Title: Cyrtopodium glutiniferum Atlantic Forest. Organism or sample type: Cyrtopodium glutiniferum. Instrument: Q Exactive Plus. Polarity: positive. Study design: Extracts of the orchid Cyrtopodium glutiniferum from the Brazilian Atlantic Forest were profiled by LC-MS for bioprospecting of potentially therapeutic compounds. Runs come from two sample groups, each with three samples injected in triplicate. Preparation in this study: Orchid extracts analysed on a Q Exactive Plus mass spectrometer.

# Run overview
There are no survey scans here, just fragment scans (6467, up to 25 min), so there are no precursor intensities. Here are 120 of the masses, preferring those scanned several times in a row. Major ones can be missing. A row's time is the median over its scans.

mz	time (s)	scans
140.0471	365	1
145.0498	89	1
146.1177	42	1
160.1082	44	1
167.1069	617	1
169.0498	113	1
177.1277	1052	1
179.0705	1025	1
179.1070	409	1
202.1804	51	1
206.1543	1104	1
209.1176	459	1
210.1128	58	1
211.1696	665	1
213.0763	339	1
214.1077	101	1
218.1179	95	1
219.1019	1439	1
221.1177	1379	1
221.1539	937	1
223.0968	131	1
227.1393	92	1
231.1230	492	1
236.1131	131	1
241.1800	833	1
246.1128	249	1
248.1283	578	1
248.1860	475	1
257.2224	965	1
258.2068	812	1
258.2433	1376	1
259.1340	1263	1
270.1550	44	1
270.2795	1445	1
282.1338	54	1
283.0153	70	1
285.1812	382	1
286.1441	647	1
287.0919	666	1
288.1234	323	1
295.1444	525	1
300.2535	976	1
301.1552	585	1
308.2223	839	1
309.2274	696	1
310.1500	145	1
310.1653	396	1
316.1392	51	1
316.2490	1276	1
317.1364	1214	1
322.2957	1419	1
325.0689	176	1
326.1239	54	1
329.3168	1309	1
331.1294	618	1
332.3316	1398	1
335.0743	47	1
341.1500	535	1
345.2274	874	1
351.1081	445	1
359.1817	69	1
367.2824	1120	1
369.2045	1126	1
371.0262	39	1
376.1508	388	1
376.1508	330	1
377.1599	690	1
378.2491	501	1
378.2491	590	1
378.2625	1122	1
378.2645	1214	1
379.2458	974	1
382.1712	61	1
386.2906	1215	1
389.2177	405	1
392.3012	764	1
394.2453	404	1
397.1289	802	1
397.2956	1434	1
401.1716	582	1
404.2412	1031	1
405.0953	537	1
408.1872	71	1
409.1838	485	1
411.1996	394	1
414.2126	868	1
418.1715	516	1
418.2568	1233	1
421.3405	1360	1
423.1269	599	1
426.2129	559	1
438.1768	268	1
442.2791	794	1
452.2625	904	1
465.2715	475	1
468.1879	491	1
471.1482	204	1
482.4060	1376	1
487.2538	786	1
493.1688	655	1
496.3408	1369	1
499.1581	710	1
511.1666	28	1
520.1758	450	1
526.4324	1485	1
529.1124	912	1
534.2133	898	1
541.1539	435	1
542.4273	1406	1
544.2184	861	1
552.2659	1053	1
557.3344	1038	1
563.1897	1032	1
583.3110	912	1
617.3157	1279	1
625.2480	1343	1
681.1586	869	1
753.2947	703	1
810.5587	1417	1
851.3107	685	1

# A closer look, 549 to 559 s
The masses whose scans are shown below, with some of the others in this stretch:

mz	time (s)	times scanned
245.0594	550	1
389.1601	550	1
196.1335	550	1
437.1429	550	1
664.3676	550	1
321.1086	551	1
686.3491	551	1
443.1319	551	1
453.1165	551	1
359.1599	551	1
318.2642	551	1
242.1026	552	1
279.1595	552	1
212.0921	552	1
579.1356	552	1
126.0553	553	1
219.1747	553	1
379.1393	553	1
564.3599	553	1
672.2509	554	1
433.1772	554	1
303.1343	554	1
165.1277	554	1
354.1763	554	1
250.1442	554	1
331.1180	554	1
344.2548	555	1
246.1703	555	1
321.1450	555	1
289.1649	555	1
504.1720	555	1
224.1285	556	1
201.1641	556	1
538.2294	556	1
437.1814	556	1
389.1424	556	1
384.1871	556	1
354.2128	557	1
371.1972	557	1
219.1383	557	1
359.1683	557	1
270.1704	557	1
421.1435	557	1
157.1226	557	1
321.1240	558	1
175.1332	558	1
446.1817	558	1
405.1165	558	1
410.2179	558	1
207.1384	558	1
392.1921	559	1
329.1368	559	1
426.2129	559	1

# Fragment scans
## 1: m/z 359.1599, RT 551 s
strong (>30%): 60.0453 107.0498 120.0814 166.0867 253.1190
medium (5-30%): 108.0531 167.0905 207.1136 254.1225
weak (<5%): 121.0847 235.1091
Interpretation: Ion C19H23N2O5+, likely [M+H]+ of C19H22N2O5; structure open. Confidence 0.96. Class: Carboxylic acids and derivatives.
Fragment ions:
  60.0453 C2H6NO+
  107.0498 C7H7O+
  120.0814 C8H10N+
  166.0867 C9H12NO2+
  207.1136 C11H15N2O2+
  235.1091 C12H15N2O3+
  253.1190 C12H17N2O4+

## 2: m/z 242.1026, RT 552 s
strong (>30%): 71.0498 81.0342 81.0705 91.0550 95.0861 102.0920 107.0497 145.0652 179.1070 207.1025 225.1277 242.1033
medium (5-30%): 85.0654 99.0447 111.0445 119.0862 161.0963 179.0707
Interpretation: The ion is C11H16NO5+. Confidence 1.00.
Fragment ions:
  71.0498 C4H7O+
  81.0342 C5H5O+
  81.0705 C6H9+
  85.0654 C5H9O+
  91.0550 C7H7+
  95.0861 C7H11+
  99.0447 C5H7O2+
  107.0497 C7H7O+
  111.0445 C6H7O2+
  119.0862 C9H11+
  145.0652 C10H9O+
  179.0707 C10H11O3+
  242.1033 precursor

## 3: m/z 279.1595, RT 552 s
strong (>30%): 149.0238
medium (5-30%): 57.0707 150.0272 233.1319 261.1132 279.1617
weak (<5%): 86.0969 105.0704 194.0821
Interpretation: Ion C16H23O4+, likely [M+H]+ of C16H22O4; structure open. Confidence 0.91. Class: Benzene and substituted derivatives.
Fragment ions:
  57.0707 C4H9+
  105.0704 C8H9+
  149.0238 C8H5O3+
  279.1617 precursor

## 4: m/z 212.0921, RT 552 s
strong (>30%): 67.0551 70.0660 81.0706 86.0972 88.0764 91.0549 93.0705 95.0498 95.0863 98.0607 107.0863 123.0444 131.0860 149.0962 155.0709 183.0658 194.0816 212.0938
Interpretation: The ion is C10H14NO4+. Confidence 0.98.
Fragment ions:
  67.0551 C5H7+
  70.0660 C4H8N+
  81.0706 C6H9+
  88.0764 C4H10NO+
  91.0549 C7H7+
  93.0705 C7H9+
  95.0498 C6H7O+
  95.0863 C7H11+
  98.0607 C5H8NO+
  107.0863 C8H11+
  123.0444 C7H7O2+
  155.0709 C8H11O3+
  183.0658 C9H11O4+
  194.0816 C10H12NO3+
  212.0938 precursor

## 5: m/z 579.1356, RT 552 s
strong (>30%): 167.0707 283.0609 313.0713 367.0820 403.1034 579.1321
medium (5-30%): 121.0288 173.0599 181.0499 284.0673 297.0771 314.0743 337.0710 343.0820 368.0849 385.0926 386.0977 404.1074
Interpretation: Ion C26H27O15+, likely [M+H]+ of C26H26O15; structure open. Confidence 0.99. Class: Flavonoids.
Fragment ions:
  121.0288 C7H5O2+
  167.0707 C9H11O3+
  173.0599 C11H9O2+
  181.0499 C9H9O4+
  283.0609 C16H11O5+
  297.0771 C17H13O5+
  313.0713 C17H13O6+
  343.0820 C18H15O7+
  367.0820 C20H15O7+
  385.0926 C20H17O8+
  403.1034 C20H19O9+
  579.1321 precursor

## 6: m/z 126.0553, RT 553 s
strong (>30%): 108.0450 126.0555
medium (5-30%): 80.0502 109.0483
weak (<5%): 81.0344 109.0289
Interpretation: The ion is C6H8NO2+. Confidence 1.00.
Fragment ions:
  80.0502 C5H6N+
  81.0344 C5H5O+
  108.0450 C6H6NO+
  109.0289 C6H5O2+
  126.0555 precursor

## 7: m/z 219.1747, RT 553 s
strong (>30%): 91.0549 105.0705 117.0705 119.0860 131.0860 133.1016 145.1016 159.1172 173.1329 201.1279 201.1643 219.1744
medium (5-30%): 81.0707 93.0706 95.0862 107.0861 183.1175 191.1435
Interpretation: The ion is C15H23O+. Confidence 1.00.
Fragment ions:
  81.0707 C6H9+
  91.0549 C7H7+
  93.0706 C7H9+
  95.0862 C7H11+
  105.0705 C8H9+
  107.0861 C8H11+
  117.0705 C9H9+
  119.0860 C9H11+
  131.0860 C10H11+
  133.1016 C10H13+
  145.1016 C11H13+
  159.1172 C12H15+
  173.1329 C13H17+
  191.1435 C13H19O+
  201.1643 C15H21+
  219.1744 precursor

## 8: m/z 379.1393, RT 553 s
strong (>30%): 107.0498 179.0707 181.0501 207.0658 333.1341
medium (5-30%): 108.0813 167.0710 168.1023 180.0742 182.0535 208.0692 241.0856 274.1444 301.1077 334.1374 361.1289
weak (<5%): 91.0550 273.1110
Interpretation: Ion C19H23O8+, likely [M+H]+ of C19H22O8; structure open. Confidence 0.97.
Fragment ions:
  91.0550 C7H7+
  107.0498 C7H7O+
  167.0710 C9H11O3+
  179.0707 C10H11O3+
  181.0501 C9H9O4+
  207.0658 C11H11O4+
  301.1077 C17H17O5+
  333.1341 C18H21O6+
  361.1289 C19H21O7+

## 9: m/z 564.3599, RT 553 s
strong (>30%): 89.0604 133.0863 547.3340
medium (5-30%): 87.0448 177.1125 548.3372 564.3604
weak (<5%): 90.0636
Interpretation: [M+NH4]+, C24H50O13, OCCOCCOCCOCCOCCOCCOCCOCCOCCOCCOCCOCCO, dodecaethylene glycol [level 2]. Belongs to Organic oxygen compounds > Organooxygen compounds.
Fragment ions:
  87.0448 C4H7O2+
  89.0604 C4H9O2+
  133.0863 C6H13O3+
  177.1125 C8H17O4+
  547.3340 C24H51O13+
  564.3604 precursor

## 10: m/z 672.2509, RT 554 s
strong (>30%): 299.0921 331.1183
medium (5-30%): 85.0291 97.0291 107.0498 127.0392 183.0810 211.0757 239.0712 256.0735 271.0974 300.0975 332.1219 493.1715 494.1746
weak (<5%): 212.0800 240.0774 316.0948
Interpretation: Ion C30H42NO16+, likely [M+NH4]+ of C30H38O16; structure open. Confidence 0.98. Class: Organooxygen compounds.
Fragment ions:
  85.0291 C4H5O2+
  97.0291 C5H5O2+
  107.0498 C7H7O+
  127.0392 C6H7O3+
  183.0810 C13H11O+
  211.0757 C14H11O2+
  239.0712 C15H11O3+
  271.0974 C16H15O4+
  299.0921 C17H15O5+
  331.1183 C18H19O6+
  493.1715 C24H29O11+

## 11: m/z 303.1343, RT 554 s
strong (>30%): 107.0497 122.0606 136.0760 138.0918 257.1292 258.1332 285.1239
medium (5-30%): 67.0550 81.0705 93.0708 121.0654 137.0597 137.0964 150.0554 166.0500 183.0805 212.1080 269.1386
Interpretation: The ion is C16H19N2O4+. Confidence 0.98.
Fragment ions:
  67.0550 C5H7+
  81.0705 C6H9+
  93.0708 C7H9+
  107.0497 C7H7O+
  121.0654 C8H9O+
  122.0606 C7H8NO+
  136.0760 C8H10NO+
  137.0597 C8H9O2+
  137.0964 C9H13O+
  138.0918 C8H12NO+
  150.0554 C8H8NO2+
  166.0500 C8H8NO3+
  183.0805 C13H11O+
  212.1080 C14H14NO+
  257.1292 C15H17N2O2+
  285.1239 C16H17N2O3+

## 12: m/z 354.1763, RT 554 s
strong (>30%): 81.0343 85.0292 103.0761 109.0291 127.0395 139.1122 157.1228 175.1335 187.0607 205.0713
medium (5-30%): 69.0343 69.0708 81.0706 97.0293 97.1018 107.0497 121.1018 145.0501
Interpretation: Ion C14H28NO9+, likely [M+NH4]+ of C14H24O9; structure open. Confidence 0.93.
Fragment ions:
  69.0343 C4H5O+
  69.0708 C5H9+
  81.0343 C5H5O+
  81.0706 C6H9+
  85.0292 C4H5O2+
  97.0293 C5H5O2+
  97.1018 C7H13+
  103.0761 C5H11O2+
  107.0497 C7H7O+
  109.0291 C6H5O2+
  121.1018 C9H13+
  127.0395 C6H7O3+
  139.1122 C9H15O+
  145.0501 C6H9O4+
  157.1228 C9H17O2+
  175.1335 C9H19O3+
  187.0607 C8H11O5+
  205.0713 C8H13O6+

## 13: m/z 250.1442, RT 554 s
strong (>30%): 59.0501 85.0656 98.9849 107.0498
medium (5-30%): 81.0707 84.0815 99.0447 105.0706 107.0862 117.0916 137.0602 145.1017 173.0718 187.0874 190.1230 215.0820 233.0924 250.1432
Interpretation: The ion is C14H20NO3+. Confidence 0.99.
Fragment ions:
  59.0501 C3H7O+
  81.0707 C6H9+
  84.0815 C5H10N+
  85.0656 C5H9O+
  99.0447 C5H7O2+
  105.0706 C8H9+
  107.0498 C7H7O+
  107.0862 C8H11+
  117.0916 C6H13O2+
  137.0602 C8H9O2+
  145.1017 C11H13+
  190.1230 C12H16NO+
  250.1432 precursor

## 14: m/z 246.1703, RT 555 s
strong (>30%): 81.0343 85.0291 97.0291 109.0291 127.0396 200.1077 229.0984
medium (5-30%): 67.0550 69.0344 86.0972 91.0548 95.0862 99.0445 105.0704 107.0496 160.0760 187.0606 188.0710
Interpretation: The ion is C12H24NO4+. Confidence 0.97.
Fragment ions:
  67.0550 C5H7+
  69.0344 C4H5O+
  81.0343 C5H5O+
  85.0291 C4H5O2+
  86.0972 C5H12N+
  91.0548 C7H7+
  95.0862 C7H11+
  97.0291 C5H5O2+
  99.0445 C5H7O2+
  105.0704 C8H9+
  107.0496 C7H7O+
  109.0291 C6H5O2+
  127.0396 C6H7O3+

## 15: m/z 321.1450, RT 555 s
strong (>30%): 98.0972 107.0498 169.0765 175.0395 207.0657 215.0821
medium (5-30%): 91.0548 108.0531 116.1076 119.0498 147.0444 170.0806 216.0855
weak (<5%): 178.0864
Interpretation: Ion C16H21N2O5+, likely [M+H]+ of C16H20N2O5; structure open. Confidence 0.85.
Fragment ions:
  91.0548 C7H7+
  98.0972 C6H12N+
  107.0498 C7H7O+
  116.1076 C6H14NO+
  119.0498 C8H7O+
  147.0444 C9H7O2+
  169.0765 C11H9N2+
  175.0395 C10H7O3+
  178.0864 C10H12NO2+
  207.0657 C11H11O4+
  215.0821 C12H11N2O2+
Chance of each structure:
  COc1cc(C=CC(=O)N2CCC=CC2=O)cc(OC)c1O as [M+NH4]+ 0.05
  COc1cc(C=CC(=O)N2CCCC2C(N)=O)cc(OC)c1O as [M+H]+ (in silico) 0.05
  COc1cc(C=CC(=O)NC2CCCNC2=O)cc(OC)c1O as [M+H]+ (in silico) 0.04
  something else 0.86

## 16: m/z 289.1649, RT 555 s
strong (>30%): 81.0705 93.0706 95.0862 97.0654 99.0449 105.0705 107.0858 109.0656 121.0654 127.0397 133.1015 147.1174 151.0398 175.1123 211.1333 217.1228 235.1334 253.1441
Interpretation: The ion is C14H25O6+. Confidence 0.91.
Fragment ions:
  81.0705 C6H9+
  93.0706 C7H9+
  95.0862 C7H11+
  97.0654 C6H9O+
  99.0449 C5H7O2+
  105.0705 C8H9+
  107.0858 C8H11+
  109.0656 C7H9O+
  121.0654 C8H9O+
  127.0397 C6H7O3+
  133.1015 C10H13+
  147.1174 C11H15+
  151.0398 C8H7O3+
  175.1123 C12H15O+
  211.1333 C12H19O3+
  217.1228 C14H17O2+
  235.1334 C14H19O3+
  253.1441 C14H21O4+

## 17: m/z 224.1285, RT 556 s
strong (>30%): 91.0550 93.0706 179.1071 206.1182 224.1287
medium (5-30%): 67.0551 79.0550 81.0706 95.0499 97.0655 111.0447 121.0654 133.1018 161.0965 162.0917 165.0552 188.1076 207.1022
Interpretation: The ion is C12H18NO3+. Confidence 0.98.
Fragment ions:
  67.0551 C5H7+
  79.0550 C6H7+
  81.0706 C6H9+
  91.0550 C7H7+
  93.0706 C7H9+
  95.0499 C6H7O+
  97.0655 C6H9O+
  111.0447 C6H7O2+
  121.0654 C8H9O+
  133.1018 C10H13+
  161.0965 C11H13O+
  162.0917 C10H12NO+
  165.0552 C9H9O3+
  179.1071 C11H15O2+
  188.1076 C12H14NO+
  206.1182 C12H16NO2+
  207.1022 C12H15O3+
  224.1287 precursor

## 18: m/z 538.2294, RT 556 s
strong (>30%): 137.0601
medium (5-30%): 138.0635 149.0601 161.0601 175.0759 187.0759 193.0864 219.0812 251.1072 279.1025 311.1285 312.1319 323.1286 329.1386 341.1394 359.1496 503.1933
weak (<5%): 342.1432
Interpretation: Level 2: Dehydrodiconiferyl alcohol 4-O-beta-D-glucopyranoside | C26H32O11 | [M+NH4]+ | COc1cc(C2Oc3c(OC)cc(C=CCO)cc3C2CO)ccc1OC1OC(CO)C(O)C(O)C1O Isomers are not excluded. Compound class: 2-arylbenzofuran flavonoids.
Fragment ions:
  137.0601 C8H9O2+
  149.0601 C9H9O2+
  161.0601 C10H9O2+
  175.0759 C11H11O2+
  187.0759 C12H11O2+
  193.0864 C11H13O3+
  219.0812 C16H11O+
  251.1072 C17H15O2+
  279.1025 C18H15O3+
  311.1285 C19H19O4+
  341.1394 C20H21O5+
  359.1496 C20H23O6+

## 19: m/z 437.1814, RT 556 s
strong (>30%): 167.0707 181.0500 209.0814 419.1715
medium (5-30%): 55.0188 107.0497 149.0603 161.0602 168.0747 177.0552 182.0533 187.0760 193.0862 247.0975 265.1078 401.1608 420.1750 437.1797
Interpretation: Ion C22H29O9+, likely [M+H]+ of C22H28O9; structure open. Confidence 1.00. Class: Dibenzylbutane lignans.
Fragment ions:
  55.0188 C3H3O+
  107.0497 C7H7O+
  149.0603 C9H9O2+
  161.0602 C10H9O2+
  167.0707 C9H11O3+
  177.0552 C10H9O3+
  181.0500 C9H9O4+
  187.0760 C12H11O2+
  193.0862 C11H13O3+
  209.0814 C11H13O4+
  247.0975 C14H15O4+
  265.1078 C14H17O5+
  401.1608 C22H25O7+
  419.1715 C22H27O8+
  437.1797 precursor
Chance of each structure for C22H28O9 [M+H]+:
  COc1cc(CC(CO)C(CO)C(=O)c2cc(OC)c(O)c(OC)c2)cc(OC)c1O (in silico) 0.14
  COc1cc(C2OC(c3cc(OC)c(O)c(OC)c3)C(CO)C2CO)cc(OC)c1O 0.06
  something else 0.80

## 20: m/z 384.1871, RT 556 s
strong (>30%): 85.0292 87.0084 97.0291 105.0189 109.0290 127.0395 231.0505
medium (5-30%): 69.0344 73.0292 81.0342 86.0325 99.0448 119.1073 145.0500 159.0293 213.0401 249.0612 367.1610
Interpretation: Ion C15H30NO10+, likely [M+NH4]+ of C15H26O10; structure open. Confidence 0.99. Class: Organooxygen compounds.
Fragment ions:
  69.0344 C4H5O+
  73.0292 C3H5O2+
  81.0342 C5H5O+
  85.0292 C4H5O2+
  87.0084 C3H3O3+
  97.0291 C5H5O2+
  99.0448 C5H7O2+
  105.0189 C3H5O4+
  109.0290 C6H5O2+
  119.1073 C6H15O2+
  127.0395 C6H7O3+
  145.0500 C6H9O4+
  159.0293 C6H7O5+
  367.1610 C15H27O10+
Chance of each structure for C15H26O10 [M+NH4]+:
  CCCCOCCOC1OC(COC(=O)CC(=O)O)C(O)C(O)C1O (in silico) 0.19
  something else 0.81

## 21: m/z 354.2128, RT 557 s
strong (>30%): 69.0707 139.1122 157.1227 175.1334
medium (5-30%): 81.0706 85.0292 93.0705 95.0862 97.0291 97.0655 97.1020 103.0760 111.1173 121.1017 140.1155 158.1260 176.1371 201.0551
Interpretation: Ion C15H32NO8+, likely [M+NH4]+ of C15H28O8; structure open. Confidence 0.95.
Fragment ions:
  69.0707 C5H9+
  81.0706 C6H9+
  85.0292 C4H5O2+
  93.0705 C7H9+
  95.0862 C7H11+
  97.0291 C5H5O2+
  97.0655 C6H9O+
  97.1020 C7H13+
  103.0760 C5H11O2+
  111.1173 C8H15+
  121.1017 C9H13+
  139.1122 C9H15O+
  157.1227 C9H17O2+
  175.1334 C9H19O3+

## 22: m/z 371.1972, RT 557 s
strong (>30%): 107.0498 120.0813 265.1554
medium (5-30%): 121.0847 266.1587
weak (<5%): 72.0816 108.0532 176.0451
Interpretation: Ion C21H27N2O4+, likely [M+H]+ of C21H26N2O4; structure open. Confidence 1.00. Class: Carboxylic acids and derivatives.
Fragment ions:
  72.0816 C4H10N+
  107.0498 C7H7O+
  120.0813 C8H10N+
  265.1554 C14H21N2O3+

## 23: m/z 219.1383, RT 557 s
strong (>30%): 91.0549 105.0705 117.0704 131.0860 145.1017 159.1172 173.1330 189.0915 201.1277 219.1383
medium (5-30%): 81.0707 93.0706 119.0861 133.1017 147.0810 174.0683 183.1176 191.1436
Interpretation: The ion is C14H19O2+. Confidence 1.00.
Fragment ions:
  81.0707 C6H9+
  91.0549 C7H7+
  93.0706 C7H9+
  105.0705 C8H9+
  117.0704 C9H9+
  119.0861 C9H11+
  131.0860 C10H11+
  133.1017 C10H13+
  145.1017 C11H13+
  147.0810 C10H11O+
  159.1172 C12H15+
  173.1330 C13H17+
  183.1176 C14H15+
  189.0915 C12H13O2+
  191.1436 C13H19O+
  201.1277 C14H17O+
  219.1383 precursor

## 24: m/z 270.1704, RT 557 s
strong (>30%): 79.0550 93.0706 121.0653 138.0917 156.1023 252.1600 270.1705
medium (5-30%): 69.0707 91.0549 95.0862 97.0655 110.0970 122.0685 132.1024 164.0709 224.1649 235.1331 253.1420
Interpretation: Ion C14H24NO4+, likely [M+H]+ of C14H23NO4; structure open. Confidence 0.71.
Fragment ions:
  69.0707 C5H9+
  79.0550 C6H7+
  91.0549 C7H7+
  93.0706 C7H9+
  95.0862 C7H11+
  97.0655 C6H9O+
  110.0970 C7H12N+
  121.0653 C8H9O+
  132.1024 C6H14NO2+
  138.0917 C8H12NO+
  156.1023 C8H14NO2+
  224.1649 C13H22NO2+
  235.1331 C14H19O3+
  252.1600 C14H22NO3+
  270.1705 precursor

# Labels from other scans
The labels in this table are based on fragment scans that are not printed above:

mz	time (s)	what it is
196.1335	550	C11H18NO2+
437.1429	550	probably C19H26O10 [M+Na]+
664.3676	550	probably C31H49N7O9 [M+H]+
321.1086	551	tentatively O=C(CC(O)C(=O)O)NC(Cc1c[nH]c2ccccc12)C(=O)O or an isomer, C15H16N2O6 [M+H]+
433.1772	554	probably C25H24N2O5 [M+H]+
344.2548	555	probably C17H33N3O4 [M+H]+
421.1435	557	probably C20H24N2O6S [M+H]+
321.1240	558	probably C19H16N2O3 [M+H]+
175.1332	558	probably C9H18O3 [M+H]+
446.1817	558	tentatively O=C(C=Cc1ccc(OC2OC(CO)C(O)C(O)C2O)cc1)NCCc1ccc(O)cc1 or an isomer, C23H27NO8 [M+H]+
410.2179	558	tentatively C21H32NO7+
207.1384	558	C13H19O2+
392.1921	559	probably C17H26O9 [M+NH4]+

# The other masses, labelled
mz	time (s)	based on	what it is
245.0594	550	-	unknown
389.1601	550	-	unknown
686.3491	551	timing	probably [M+Na]+ of the molecule that gives 664.3676 (C31H49N7O9)
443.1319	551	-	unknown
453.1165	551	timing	probably [M+K]+ of the molecule that gives 437.1429 (C19H26O10)
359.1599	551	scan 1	probably C19H22N2O5 [M+H]+
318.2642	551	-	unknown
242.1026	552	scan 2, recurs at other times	C11H16NO5+ (perhaps background, or a peak's tail)
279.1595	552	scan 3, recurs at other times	probably C16H22O4 [M+H]+ (perhaps background, or a peak's tail)
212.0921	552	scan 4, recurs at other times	C10H14NO4+ (perhaps background, or a peak's tail)
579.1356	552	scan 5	probably C26H26O15 [M+H]+
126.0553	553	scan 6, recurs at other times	C6H8NO2+ (perhaps background, or a peak's tail)
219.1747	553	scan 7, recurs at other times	C15H23O+ (perhaps background, or a peak's tail)
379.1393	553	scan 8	probably C19H22O8 [M+H]+
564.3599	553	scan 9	putatively dodecaethylene glycol, C24H50O13 [M+NH4]+, usually a lab contaminant
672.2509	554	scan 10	probably C30H38O16 [M+NH4]+
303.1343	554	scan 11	C16H19N2O4+
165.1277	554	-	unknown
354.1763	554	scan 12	probably C14H24O9 [M+NH4]+
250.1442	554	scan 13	C14H20NO3+
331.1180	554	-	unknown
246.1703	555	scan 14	C12H24NO4+
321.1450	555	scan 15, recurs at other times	probably C16H20N2O5 [M+H]+ (perhaps background, or a peak's tail)
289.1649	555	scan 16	C14H25O6+
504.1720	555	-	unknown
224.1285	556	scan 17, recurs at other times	C12H18NO3+ (perhaps background, or a peak's tail)
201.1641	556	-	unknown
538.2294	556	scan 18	putatively Dehydrodiconiferyl alcohol 4-O-beta-D-glucopyranoside or an isomer, C26H32O11 [M+NH4]+
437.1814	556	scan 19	probably C22H28O9 [M+H]+
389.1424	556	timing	probably [M+Na]+ of the molecule that gives 384.1871 (C15H26O10)
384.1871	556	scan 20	probably C15H26O10 [M+NH4]+
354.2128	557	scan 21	probably C15H28O8 [M+NH4]+
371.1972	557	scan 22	probably C21H26N2O4 [M+H]+
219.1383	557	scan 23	C14H19O2+
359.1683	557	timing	probably [M+Na]+ of the molecule that gives 354.2128 (C15H28O8)
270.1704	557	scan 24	probably C14H23NO4 [M+H]+
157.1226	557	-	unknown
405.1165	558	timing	probably [M+K]+ of the molecule that gives 384.1871 (C15H26O10)
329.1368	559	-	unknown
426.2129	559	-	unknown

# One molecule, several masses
- At 550 s, 2 masses probably come from one molecule, C19H26O10: 437.1429 [M+Na]+ and 453.1165 [M+K]+.
- At 550 s, 2 masses probably come from one molecule, C31H49N7O9: 664.3676 [M+H]+ and 686.3491 [M+Na]+.
- At 556 s, 3 masses probably come from one molecule, C15H26O10: 384.1871 [M+NH4]+, 389.1424 [M+Na]+ and 405.1165 [M+K]+.
- At 557 s, 2 masses probably come from one molecule, C15H28O8: 354.2128 [M+NH4]+ and 359.1683 [M+Na]+.